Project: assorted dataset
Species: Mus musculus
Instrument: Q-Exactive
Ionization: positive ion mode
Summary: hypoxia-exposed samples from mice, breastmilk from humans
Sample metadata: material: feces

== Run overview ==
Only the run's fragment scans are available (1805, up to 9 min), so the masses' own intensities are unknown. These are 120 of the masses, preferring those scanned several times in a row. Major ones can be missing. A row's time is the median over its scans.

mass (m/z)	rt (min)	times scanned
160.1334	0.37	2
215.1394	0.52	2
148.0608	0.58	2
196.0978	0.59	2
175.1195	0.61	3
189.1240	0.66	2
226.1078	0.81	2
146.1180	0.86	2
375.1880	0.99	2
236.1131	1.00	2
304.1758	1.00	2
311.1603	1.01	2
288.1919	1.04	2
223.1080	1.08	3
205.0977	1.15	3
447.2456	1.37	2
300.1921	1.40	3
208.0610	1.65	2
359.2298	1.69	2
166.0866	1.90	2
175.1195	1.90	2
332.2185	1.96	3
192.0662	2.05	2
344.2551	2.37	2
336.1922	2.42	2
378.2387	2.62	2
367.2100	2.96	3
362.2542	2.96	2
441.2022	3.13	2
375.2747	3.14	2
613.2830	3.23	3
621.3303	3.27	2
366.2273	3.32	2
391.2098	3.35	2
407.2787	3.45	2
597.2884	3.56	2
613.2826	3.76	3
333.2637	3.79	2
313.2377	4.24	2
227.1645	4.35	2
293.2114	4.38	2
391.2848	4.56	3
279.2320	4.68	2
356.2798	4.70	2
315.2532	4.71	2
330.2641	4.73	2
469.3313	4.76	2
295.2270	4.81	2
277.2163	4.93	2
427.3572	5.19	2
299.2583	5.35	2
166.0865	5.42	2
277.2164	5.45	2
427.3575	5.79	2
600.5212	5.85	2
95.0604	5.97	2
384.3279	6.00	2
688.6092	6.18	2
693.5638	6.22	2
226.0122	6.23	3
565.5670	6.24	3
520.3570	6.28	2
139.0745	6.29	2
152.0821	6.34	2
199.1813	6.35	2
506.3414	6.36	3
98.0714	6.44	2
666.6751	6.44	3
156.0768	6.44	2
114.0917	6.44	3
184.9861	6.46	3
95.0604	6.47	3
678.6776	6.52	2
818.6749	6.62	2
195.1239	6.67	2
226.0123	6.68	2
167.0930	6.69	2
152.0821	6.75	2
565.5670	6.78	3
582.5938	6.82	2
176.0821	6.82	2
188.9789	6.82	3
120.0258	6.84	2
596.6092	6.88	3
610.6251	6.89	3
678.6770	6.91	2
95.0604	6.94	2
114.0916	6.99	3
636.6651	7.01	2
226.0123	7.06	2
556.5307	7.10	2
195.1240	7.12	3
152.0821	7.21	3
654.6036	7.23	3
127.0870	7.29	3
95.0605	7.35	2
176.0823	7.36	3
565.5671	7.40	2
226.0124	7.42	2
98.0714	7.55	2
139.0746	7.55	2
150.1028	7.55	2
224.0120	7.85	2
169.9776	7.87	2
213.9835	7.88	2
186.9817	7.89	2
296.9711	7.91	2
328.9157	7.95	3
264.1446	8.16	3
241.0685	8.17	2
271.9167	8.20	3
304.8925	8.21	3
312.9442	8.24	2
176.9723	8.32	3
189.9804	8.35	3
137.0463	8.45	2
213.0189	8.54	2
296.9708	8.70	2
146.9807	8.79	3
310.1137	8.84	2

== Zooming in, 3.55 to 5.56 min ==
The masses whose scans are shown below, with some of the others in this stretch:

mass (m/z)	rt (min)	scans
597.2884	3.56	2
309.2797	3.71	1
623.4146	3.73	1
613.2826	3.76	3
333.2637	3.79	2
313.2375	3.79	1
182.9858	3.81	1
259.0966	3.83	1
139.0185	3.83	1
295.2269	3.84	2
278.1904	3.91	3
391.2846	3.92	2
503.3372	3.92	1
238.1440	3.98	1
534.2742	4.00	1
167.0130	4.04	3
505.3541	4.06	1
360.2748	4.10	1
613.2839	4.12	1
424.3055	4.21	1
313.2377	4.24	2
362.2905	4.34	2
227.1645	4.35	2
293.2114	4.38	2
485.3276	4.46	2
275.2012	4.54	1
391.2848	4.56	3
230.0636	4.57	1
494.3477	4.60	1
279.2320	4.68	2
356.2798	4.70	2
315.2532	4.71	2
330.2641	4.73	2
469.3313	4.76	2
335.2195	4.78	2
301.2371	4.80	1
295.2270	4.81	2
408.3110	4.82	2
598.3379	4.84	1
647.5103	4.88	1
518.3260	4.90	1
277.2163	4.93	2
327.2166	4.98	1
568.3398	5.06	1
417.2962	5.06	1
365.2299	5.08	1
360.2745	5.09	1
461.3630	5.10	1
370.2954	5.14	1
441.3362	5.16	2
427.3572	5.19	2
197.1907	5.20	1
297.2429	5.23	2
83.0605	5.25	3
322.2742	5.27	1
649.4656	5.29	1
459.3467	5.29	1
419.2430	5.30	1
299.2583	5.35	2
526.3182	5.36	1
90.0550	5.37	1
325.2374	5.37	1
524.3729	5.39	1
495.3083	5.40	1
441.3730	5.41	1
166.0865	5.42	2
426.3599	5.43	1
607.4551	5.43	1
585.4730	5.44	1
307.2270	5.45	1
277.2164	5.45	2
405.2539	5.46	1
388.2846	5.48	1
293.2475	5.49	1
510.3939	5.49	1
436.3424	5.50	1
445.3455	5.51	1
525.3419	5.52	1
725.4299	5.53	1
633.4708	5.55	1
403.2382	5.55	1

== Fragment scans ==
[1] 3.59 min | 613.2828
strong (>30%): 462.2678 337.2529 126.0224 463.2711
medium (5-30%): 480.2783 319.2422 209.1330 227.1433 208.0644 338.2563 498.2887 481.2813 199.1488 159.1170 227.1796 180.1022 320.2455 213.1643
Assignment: The ion is C26H49N2O10S2+. Confidence 0.99.
Peak formulas, by exact mass:
  126.0224 C2H8NO3S+
  159.1170 C12H15+
  180.1022 C10H14NO2+
  199.1488 C15H19+
  208.0644 C7H14NO4S+
  213.1643 C16H21+
  227.1433 C16H19O+
  227.1796 C17H23+

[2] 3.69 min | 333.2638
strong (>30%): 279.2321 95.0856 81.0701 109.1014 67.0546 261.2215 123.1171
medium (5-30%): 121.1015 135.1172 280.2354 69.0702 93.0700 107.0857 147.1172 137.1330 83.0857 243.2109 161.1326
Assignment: C18H37O5+; most likely C18H36O5 as [M+H]+. No structure assigned. Confidence 0.97.
Candidates for C18H36O5 [M+H]+, with the chance of each:
  5% CCCCCC(O)C(O)CC(O)CCCCCCCCC(=O)O (in silico)
  4% 9,10,13-trihydroxystearic acid, CCCCCC(O)CCC(O)C(O)CCCCCCCC(=O)O
  3% 9,12,13-trihydroxyoctadecanoic acid, CCCCCC(O)C(O)CCC(O)CCCCCCCC(=O)O (in silico)
  88% something else
Peak formulas, by exact mass:
  67.0546 C5H7+
  69.0702 C5H9+
  81.0701 C6H9+
  83.0857 C6H11+
  93.0700 C7H9+
  95.0856 C7H11+
  107.0857 C8H11+
  109.1014 C8H13+
  121.1015 C9H13+
  123.1171 C9H15+
  135.1172 C10H15+
  137.1330 C10H17+
  147.1172 C11H15+
  161.1326 C12H17+
  243.2109 C18H27+
  261.2215 C18H29O+
  279.2321 C18H31O2+ (loss of 3 H2O)

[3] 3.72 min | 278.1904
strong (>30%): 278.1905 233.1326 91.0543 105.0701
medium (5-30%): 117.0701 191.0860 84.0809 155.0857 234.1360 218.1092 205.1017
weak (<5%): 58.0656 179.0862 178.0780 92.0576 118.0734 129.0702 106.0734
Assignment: Putatively Amitriptyline (C20H23N, [M+H]+): CN(C)CCC=C1c2ccccc2CCc2ccccc21.
Peak formulas, by exact mass:
  58.0656 C3H8N+ dimethyliminium
  84.0809 C5H10N+
  91.0543 C7H7+ benzyl/tropylium
  105.0701 C8H9+
  117.0701 C9H9+
  129.0702 C10H9+
  155.0857 C12H11+
  179.0862 C14H11+ (loss of C6H13N)
  191.0860 C15H11+ (loss of C5H13N)
  205.1017 C16H13+ (*C=C1c2ccccc2CCc2ccccc21)
  218.1092 C17H14+•
  233.1326 C18H17+ (loss of C2H7N)
  278.1905 C20H24N+ precursor

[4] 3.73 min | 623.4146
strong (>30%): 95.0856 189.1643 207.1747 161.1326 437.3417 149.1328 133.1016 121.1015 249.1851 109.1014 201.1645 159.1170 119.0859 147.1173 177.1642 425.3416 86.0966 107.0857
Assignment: By mass alone: 161.1326 C12H17+, 159.1170 C12H15+, 149.1328 C11H17+, 147.1173 C11H15+, 133.1016 C10H13+, 121.1015 C9H13+, 119.0859 C9H11+, 109.1014 C8H13+, 107.0857 C8H11+, 95.0856 C7H11+, 86.0966 C5H12N+. Commonly read as 86.0966 (leucine or isoleucine immonium), though other structures fit.

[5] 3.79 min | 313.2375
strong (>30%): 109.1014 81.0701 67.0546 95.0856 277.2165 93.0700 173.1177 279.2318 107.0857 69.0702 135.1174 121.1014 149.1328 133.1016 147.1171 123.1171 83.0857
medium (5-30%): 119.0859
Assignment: Precursor loses 2 H2O to 277.2165. By mass alone: 173.1177 C9H17O3+, 149.1328 C11H17+, 135.1174 C10H15+, 123.1171 C9H15+, 121.1014 C9H13+, 109.1014 C8H13+, 107.0857 C8H11+, 95.0856 C7H11+, 93.0700 C7H9+, 83.0857 C6H11+, 81.0701 C6H9+, 69.0702 C5H9+, 67.0546 C5H7+.

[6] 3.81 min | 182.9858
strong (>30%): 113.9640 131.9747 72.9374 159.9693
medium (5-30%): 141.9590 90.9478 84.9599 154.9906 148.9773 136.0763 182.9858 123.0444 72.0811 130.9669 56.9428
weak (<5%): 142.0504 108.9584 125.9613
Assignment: Reads as inorganic or metal-containing ion. Confidence 0.80.

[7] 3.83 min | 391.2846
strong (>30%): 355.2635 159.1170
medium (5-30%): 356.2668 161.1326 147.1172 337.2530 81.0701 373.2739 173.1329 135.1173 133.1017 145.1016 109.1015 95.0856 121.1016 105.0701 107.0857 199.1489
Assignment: C24H39O4+; most likely C24H40O5 as [M+H-H2O]+. No structure assigned. Confidence 0.94.
Candidates, with the chance of each:
  16% 3alpha,12alpha-Dihydroxy-5beta-chol-8-en-24-oic Acid, CC(CCC(=O)O)C1CCC2C3=C(CC(O)C21C)C1(C)CCC(O)CC1CC3 as [M+H]+
  10% cholic acid, CC(CCC(=O)O)C1CCC2C3C(O)CC4CC(O)CCC4(C)C3CC(O)C12C as [M+H-H2O]+
  3% avicholic acid, CC(CCC(=O)O)C1C(O)CC2C3C(O)CC4CC(O)CCC4(C)C3CCC21C as [M+H-H2O]+
  71% something else
Peak formulas, by exact mass:
  81.0701 C6H9+
  95.0856 C7H11+
  105.0701 C8H9+
  107.0857 C8H11+
  109.1015 C8H13+
  121.1016 C9H13+
  133.1017 C10H13+
  135.1173 C10H15+
  145.1016 C11H13+
  147.1172 C11H15+
  159.1170 C12H15+
  161.1326 C12H17+
  173.1329 C13H17+
  199.1489 C15H19+
  337.2530 C24H33O+ (loss of 3 H2O)
  355.2635 C24H35O2+ (loss of 2 H2O)
  373.2739 C24H37O3+ (loss of H2O)

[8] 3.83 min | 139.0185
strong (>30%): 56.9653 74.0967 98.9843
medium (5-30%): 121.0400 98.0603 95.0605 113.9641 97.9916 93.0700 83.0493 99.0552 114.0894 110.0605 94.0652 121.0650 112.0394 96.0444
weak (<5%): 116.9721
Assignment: Reads as inorganic or metal-containing ion. This scan alone may not settle the call. Confidence 0.78.

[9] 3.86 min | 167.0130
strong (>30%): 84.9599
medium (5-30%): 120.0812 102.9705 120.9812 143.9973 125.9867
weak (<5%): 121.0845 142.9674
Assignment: Reads as calcium adduct ion (CaC5H7N2O2+). Confidence 0.86.

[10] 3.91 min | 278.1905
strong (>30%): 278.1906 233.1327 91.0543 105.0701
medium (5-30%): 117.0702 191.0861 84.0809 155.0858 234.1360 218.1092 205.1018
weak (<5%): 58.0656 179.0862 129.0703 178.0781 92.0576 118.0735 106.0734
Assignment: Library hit: Amitriptyline; C20H23N; [M+H]+; CN(C)CCC=C1c2ccccc2CCc2ccccc21. A positional isomer or stereoisomer could give the same spectrum.
Peak formulas, by exact mass:
  58.0656 C3H8N+ dimethyliminium
  84.0809 C5H10N+
  91.0543 C7H7+ benzyl/tropylium
  105.0701 C8H9+
  117.0702 C9H9+
  129.0703 C10H9+
  155.0858 C12H11+
  179.0862 C14H11+ (loss of C6H13N)
  191.0861 C15H11+ (loss of C5H13N)
  205.1018 C16H13+ (*C=C1c2ccccc2CCc2ccccc21)
  218.1092 C17H14+•
  233.1327 C18H17+ (loss of C2H7N)
  278.1906 C20H24N+ precursor

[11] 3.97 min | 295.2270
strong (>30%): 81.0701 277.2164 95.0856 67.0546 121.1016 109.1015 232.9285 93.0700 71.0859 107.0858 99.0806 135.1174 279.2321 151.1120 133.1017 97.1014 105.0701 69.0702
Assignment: The ion is C18H31O3+. Confidence 1.00.
Peak formulas, by exact mass:
  67.0546 C5H7+
  69.0702 C5H9+
  71.0859 C5H11+
  81.0701 C6H9+
  93.0700 C7H9+
  95.0856 C7H11+
  97.1014 C7H13+
  99.0806 C6H11O+
  105.0701 C8H9+
  107.0858 C8H11+
  109.1015 C8H13+
  121.1016 C9H13+
  133.1017 C10H13+
  135.1174 C10H15+
  151.1120 C10H15O+
  277.2164 C18H29O2+ (loss of H2O)

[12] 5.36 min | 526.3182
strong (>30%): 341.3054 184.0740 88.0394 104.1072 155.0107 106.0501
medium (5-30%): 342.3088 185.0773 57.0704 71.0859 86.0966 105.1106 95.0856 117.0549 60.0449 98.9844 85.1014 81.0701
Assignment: By mass alone: 117.0549 C5H9O3+, 106.0501 C3H8NO3+, 104.1072 C5H14NO+, 95.0856 C7H11+, 88.0394 C3H6NO2+, 86.0966 C5H12N+, 85.1014 C6H13+, 81.0701 C6H9+, 71.0859 C5H11+, 60.0449 C2H6NO+, 57.0704 C4H9+. Commonly read as 104.1072 (choline), though other structures fit.

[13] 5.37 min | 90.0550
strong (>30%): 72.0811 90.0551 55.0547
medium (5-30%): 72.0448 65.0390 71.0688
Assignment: C3H8NO2+; most likely C3H7NO2 as [M+H]+. No structure assigned. Much of the strong signal is not assigned to this ion.

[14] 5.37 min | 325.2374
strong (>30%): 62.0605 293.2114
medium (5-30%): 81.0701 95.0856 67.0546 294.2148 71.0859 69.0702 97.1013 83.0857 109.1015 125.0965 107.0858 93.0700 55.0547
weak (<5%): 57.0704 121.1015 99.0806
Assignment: The ion is C19H33O4+. This scan alone may not settle the call. Much of the strong signal is not assigned to this ion.

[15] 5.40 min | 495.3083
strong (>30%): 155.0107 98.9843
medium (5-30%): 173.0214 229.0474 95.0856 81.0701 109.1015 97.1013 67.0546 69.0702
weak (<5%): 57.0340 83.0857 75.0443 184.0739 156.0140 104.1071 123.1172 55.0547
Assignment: C24H48O8P+; most likely C24H47O8P as [M+H]+. No structure assigned. Confidence 0.99.
Peak formulas, by exact mass:
  57.0340 C3H5O+
  67.0546 C5H7+
  69.0702 C5H9+
  75.0443 C3H7O2+
  81.0701 C6H9+
  83.0857 C6H11+
  95.0856 C7H11+
  97.1013 C7H13+
  98.9843 H4O4P+
  109.1015 C8H13+
  155.0107 C3H8O5P+
  173.0214 C3H10O6P+
  229.0474 C6H14O7P+

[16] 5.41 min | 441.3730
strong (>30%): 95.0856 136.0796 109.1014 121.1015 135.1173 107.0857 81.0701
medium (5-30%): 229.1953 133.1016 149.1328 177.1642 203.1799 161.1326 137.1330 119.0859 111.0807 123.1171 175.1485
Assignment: By mass alone: 161.1326 C12H17+, 149.1328 C11H17+, 137.1330 C10H17+, 135.1173 C10H15+, 133.1016 C10H13+, 123.1171 C9H15+, 121.1015 C9H13+, 119.0859 C9H11+, 111.0807 C7H11O+, 109.1014 C8H13+, 107.0857 C8H11+, 95.0856 C7H11+, 81.0701 C6H9+.

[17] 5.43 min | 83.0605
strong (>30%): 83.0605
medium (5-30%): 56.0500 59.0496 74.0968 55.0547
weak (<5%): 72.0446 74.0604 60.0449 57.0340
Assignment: The ion is C4H7N2+. Possibly formed in the source.

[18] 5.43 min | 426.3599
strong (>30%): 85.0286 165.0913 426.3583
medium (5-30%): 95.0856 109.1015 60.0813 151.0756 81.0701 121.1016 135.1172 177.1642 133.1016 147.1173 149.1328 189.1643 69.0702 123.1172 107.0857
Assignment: The ion is C25H48NO4+. This scan alone may not settle the call. Confidence 0.93.
Peak formulas, by exact mass:
  60.0813 C3H10N+
  69.0702 C5H9+
  81.0701 C6H9+
  85.0286 C4H5O2+
  95.0856 C7H11+
  107.0857 C8H11+
  109.1015 C8H13+
  121.1016 C9H13+
  123.1172 C9H15+
  133.1016 C10H13+
  135.1172 C10H15+
  147.1173 C11H15+
  149.1328 C11H17+
  151.0756 C9H11O2+
  165.0913 C10H13O2+
  177.1642 C13H21+
  189.1643 C14H21+
  426.3583 C25H48NO4+ precursor

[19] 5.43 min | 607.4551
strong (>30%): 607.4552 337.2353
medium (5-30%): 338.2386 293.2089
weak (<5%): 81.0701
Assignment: Tentative composition C34H64NaO7+.
Peak formulas, by exact mass:
  293.2089 C16H30NaO3+
  337.2353 C18H34NaO4+
  607.4552 C34H64NaO7+ precursor

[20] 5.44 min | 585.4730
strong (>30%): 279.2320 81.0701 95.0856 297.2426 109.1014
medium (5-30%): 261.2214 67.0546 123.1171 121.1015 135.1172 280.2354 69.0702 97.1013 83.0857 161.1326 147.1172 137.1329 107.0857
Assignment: Tentative composition C34H65O7+.
Peak formulas, by exact mass:
  67.0546 C5H7+
  69.0702 C5H9+
  81.0701 C6H9+
  83.0857 C6H11+
  95.0856 C7H11+
  97.1013 C7H13+
  107.0857 C8H11+
  109.1014 C8H13+
  121.1015 C9H13+
  123.1171 C9H15+
  135.1172 C10H15+
  137.1329 C10H17+
  147.1172 C11H15+
  161.1326 C12H17+
  261.2214 C18H29O+
  279.2320 C18H31O2+
  297.2426 C18H33O3+

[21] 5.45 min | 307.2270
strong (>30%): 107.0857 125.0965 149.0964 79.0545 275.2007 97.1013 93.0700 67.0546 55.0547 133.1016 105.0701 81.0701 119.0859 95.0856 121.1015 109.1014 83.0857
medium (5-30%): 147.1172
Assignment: A weak lead: FA 18:4;O methyl ester, C19H30O3, [M+H]+. Confidence 0.51.
Peak formulas, by exact mass:
  55.0547 C4H7+
  67.0546 C5H7+
  79.0545 C6H7+
  81.0701 C6H9+
  83.0857 C6H11+
  93.0700 C7H9+
  95.0856 C7H11+
  97.1013 C7H13+
  105.0701 C8H9+
  107.0857 C8H11+
  109.1014 C8H13+
  119.0859 C9H11+
  121.1015 C9H13+
  125.0965 C8H13O+
  133.1016 C10H13+
  147.1172 C11H15+
  149.0964 C10H13O+
  275.2007 C18H27O2+ (loss of CH4O)

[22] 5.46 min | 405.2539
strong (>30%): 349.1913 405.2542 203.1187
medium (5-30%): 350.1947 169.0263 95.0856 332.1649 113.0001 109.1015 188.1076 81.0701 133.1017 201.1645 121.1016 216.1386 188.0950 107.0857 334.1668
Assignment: Precursor loses C4H8 to 349.1913. Ranked ion formulas (unconfirmed): C26H33N2O2+, score 0.73. Top candidate: [M+H]+ of C26H32N2O2. Under C26H33N2O2+: assigned product ions: 349.1913 C22H25N2O2+, 332.1649 C22H22NO2+, 216.1386 C14H18NO+, 203.1187 C12H15N2O+, 201.1645 C15H21+, 188.1076 C12H14NO+, 133.1017 C10H13+, 121.1016 C9H13+, 109.1015 C8H13+, 107.0857 C8H11+, 95.0856 C7H11+, 81.0701 C6H9+.

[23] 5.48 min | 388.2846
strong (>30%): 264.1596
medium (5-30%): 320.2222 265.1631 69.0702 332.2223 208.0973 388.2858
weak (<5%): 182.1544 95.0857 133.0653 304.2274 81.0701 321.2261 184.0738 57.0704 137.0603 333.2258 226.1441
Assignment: C24H38NO3+; most likely C24H37NO3 as [M+H]+. No structure assigned. Confidence 0.97.
Peak formulas, by exact mass:
  69.0702 C5H9+
  95.0857 C7H11+
  133.0653 C9H9O+
  182.1544 C11H20NO+
  208.0973 C11H14NO3+
  264.1596 C15H22NO3+
  320.2222 C19H30NO3+ (loss of C5H8)
  332.2223 C20H30NO3+ (loss of C4H8)
  388.2858 C24H38NO3+ precursor

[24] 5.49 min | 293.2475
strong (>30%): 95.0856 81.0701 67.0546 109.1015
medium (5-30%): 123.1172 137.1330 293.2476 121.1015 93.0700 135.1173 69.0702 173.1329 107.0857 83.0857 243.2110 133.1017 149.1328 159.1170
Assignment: A weak lead: FA 18:3 methyl ester, C19H32O2, [M+H]+. Confidence 0.84.
Peak formulas, by exact mass:
  67.0546 C5H7+
  69.0702 C5H9+
  81.0701 C6H9+
  83.0857 C6H11+
  93.0700 C7H9+
  95.0856 C7H11+
  107.0857 C8H11+
  109.1015 C8H13+
  121.1015 C9H13+
  123.1172 C9H15+
  133.1017 C10H13+
  135.1173 C10H15+
  137.1330 C10H17+
  149.1328 C11H17+
  159.1170 C12H15+
  243.2110 C18H27+
  293.2476 C19H33O2+ precursor

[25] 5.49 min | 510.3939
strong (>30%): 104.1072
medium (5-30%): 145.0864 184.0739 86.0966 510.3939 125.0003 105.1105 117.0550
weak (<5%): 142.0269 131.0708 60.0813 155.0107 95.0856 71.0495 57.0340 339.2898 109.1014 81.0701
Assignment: C26H57NO6P+; most likely C26H56NO6P as [M+H]+. No structure assigned. Confidence 0.92. Likely class: Glycerophospholipids.
Peak formulas, by exact mass:
  60.0813 C3H10N+
  86.0966 C5H12N+
  104.1072 C5H14NO+
  117.0550 C5H9O3+
  125.0003 C2H6O4P+
  131.0708 C6H11O3+
  142.0269 C2H9NO4P+
  145.0864 C7H13O3+
  155.0107 C3H8O5P+
  184.0739 C5H15NO4P+
  510.3939 C26H57NO6P+ precursor

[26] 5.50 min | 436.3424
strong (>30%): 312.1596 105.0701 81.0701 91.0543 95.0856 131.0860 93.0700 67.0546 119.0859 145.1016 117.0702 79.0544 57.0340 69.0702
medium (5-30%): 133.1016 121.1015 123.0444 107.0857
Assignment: The ion is C26H46NO4+. Confidence 0.99.
Peak formulas, by exact mass:
  57.0340 C3H5O+
  67.0546 C5H7+
  69.0702 C5H9+
  79.0544 C6H7+
  81.0701 C6H9+
  91.0543 C7H7+
  93.0700 C7H9+
  95.0856 C7H11+
  105.0701 C8H9+
  107.0857 C8H11+
  117.0702 C9H9+
  119.0859 C9H11+
  121.1015 C9H13+
  123.0444 C7H7O2+
  131.0860 C10H11+
  133.1016 C10H13+
  145.1016 C11H13+

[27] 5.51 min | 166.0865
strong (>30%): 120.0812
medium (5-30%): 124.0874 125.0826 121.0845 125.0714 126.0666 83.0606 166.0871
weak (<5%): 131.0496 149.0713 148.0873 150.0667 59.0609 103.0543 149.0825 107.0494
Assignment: Likely Phenylalanine, NC(Cc1ccccc1)C(=O)O (C9H11NO2, [M+H]+). Confidence 0.89.
Candidates for C9H11NO2 [M+H]+, with the chance of each:
  89% Phenylalanine, NC(Cc1ccccc1)C(=O)O
  11% something else
Peak formulas, by exact mass:
  120.0812 C8H10N+ phenylalanine immonium
  131.0496 C9H7O+ (loss of H2O + NH3)
  166.0871 C9H12NO2+ precursor

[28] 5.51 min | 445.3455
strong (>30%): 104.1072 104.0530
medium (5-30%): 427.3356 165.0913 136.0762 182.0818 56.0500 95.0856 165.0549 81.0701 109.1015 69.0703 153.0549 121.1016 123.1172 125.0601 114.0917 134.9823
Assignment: Tentative composition C24H49N2O3S+. This scan alone may not settle the call. Confidence 0.71.
Candidates for C24H48N2O3S [M+H]+, with the chance of each:
  11% CCCCCCCCCCCCCC(=O)NC(CCSC)C(=O)NC(CO)C(C)C (in silico)
  89% something else
Peak formulas, by exact mass:
  56.0500 C3H6N+
  69.0703 C5H9+
  81.0701 C6H9+
  95.0856 C7H11+
  104.0530 C4H10NS+
  104.1072 C5H14NO+
  109.1015 C8H13+
  114.0917 C6H12NO+
  121.1016 C9H13+
  123.1172 C9H15+
  125.0601 C7H9O2+
  136.0762 C8H10NO+
  153.0549 C8H9O3+
  165.0549 C9H9O3+
  165.0913 C10H13O2+
  182.0818 C9H12NO3+
  427.3356 C24H47N2O2S+ (loss of H2O)

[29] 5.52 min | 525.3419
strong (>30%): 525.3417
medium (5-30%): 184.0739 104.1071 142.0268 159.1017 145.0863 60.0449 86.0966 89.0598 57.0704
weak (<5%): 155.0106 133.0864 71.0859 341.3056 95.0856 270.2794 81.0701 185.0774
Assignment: By mass alone: 159.1017 C8H15O3+, 145.0863 C7H13O3+, 133.0864 C6H13O3+, 104.1071 C5H14NO+, 95.0856 C7H11+, 89.0598 C4H9O2+, 86.0966 C5H12N+, 81.0701 C6H9+, 71.0859 C5H11+, 60.0449 C2H6NO+, 57.0704 C4H9+. Commonly read as 133.0864 (polyethylene glycol unit), 104.1071 (choline), 89.0598 (polyethylene glycol unit), though other structures fit.

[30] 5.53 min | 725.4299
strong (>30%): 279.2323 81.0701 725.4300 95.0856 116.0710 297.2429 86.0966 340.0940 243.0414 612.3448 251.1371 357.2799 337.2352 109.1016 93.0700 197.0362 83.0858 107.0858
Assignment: By mass alone: 116.0710 C5H10NO2+, 109.1016 C8H13+, 107.0858 C8H11+, 95.0856 C7H11+, 93.0700 C7H9+, 86.0966 C5H12N+, 83.0858 C6H11+, 81.0701 C6H9+.

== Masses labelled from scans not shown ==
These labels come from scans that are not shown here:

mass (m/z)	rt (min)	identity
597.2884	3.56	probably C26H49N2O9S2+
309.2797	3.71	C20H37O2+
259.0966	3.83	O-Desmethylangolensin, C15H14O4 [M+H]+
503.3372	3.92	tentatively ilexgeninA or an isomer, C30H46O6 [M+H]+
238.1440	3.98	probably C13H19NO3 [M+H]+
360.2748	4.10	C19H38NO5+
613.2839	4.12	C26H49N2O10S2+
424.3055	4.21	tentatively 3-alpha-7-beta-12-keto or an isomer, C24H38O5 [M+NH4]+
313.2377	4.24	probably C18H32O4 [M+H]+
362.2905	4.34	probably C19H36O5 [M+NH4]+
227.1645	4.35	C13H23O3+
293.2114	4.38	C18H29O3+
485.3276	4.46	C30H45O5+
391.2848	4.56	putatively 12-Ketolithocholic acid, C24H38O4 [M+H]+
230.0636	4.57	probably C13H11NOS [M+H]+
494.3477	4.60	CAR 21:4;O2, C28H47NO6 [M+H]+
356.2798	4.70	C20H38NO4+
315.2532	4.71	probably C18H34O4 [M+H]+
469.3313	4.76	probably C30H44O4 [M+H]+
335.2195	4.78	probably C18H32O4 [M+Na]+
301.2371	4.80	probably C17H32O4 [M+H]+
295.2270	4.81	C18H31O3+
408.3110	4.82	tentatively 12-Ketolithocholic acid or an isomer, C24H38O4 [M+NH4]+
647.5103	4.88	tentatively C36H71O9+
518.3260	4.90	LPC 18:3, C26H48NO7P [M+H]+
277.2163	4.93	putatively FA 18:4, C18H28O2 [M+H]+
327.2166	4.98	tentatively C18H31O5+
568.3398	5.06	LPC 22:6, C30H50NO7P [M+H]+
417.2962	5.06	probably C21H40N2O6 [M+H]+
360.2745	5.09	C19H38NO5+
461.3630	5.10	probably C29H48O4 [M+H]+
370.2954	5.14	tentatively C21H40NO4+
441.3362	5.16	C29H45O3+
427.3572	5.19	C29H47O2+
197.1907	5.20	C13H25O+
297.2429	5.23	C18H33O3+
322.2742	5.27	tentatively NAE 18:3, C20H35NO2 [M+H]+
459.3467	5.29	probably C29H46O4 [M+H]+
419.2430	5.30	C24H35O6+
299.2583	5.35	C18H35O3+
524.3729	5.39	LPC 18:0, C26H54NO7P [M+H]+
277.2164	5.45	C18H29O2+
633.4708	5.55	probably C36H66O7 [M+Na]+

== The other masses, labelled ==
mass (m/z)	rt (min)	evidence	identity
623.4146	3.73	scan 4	unlabelled
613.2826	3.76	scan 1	C26H49N2O10S2+
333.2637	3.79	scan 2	probably C18H36O5 [M+H]+
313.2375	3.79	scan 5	unlabelled
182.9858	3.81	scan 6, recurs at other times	probably an inorganic or metal-containing ion (perhaps background, or a peak's tail)
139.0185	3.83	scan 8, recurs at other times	probably an inorganic or metal-containing ion (perhaps background, or a peak's tail)
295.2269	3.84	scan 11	C18H31O3+
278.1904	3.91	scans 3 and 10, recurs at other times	putatively Amitriptyline, C20H23N [M+H]+ (perhaps background, or a peak's tail)
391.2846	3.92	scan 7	probably C24H40O5 [M+H-H2O]+
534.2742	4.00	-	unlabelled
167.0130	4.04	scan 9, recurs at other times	probably a calcium adduct ion (perhaps background, or a peak's tail)
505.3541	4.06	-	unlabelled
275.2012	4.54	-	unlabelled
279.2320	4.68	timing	probably [M+H-2H2O]+ of the molecule that gives 315.2532 (C18H34O4)
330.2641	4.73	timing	probably [M+NH4]+ of the molecule that gives 335.2195 (C18H32O4)
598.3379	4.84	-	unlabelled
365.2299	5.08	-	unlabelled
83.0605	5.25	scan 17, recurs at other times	probably C4H7N2+ (perhaps background, or a peak's tail)
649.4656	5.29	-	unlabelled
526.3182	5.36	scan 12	unlabelled
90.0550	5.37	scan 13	probably C3H7NO2 [M+H]+ (the spectrum may be mixed)
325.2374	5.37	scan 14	probably C19H33O4+ (the spectrum may be mixed)
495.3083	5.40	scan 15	probably C24H47O8P [M+H]+
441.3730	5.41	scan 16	unlabelled
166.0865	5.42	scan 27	likely Phenylalanine, C9H11NO2 [M+H]+
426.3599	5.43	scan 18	probably C25H48NO4+
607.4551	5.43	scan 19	tentatively C34H64NaO7+
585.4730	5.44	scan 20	tentatively C34H65O7+
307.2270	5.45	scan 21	tentatively FA 18:4;O methyl ester, C19H30O3 [M+H]+
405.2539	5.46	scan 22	unlabelled
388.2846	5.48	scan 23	probably C24H37NO3 [M+H]+
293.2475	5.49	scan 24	tentatively FA 18:3 methyl ester, C19H32O2 [M+H]+
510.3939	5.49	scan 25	probably C26H56NO6P [M+H]+
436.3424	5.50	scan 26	C26H46NO4+
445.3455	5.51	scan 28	tentatively C24H49N2O3S+
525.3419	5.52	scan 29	unlabelled
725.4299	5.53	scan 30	unlabelled
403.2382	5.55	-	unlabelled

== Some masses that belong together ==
- At 4.71 min, 2 masses probably come from one molecule, C18H34O4: 315.2532 [M+H]+ and 279.2320 [M+H-2H2O]+.
- At 4.78 min, 2 masses probably come from one molecule, C18H32O4: 335.2195 [M+Na]+ and 330.2641 [M+NH4]+.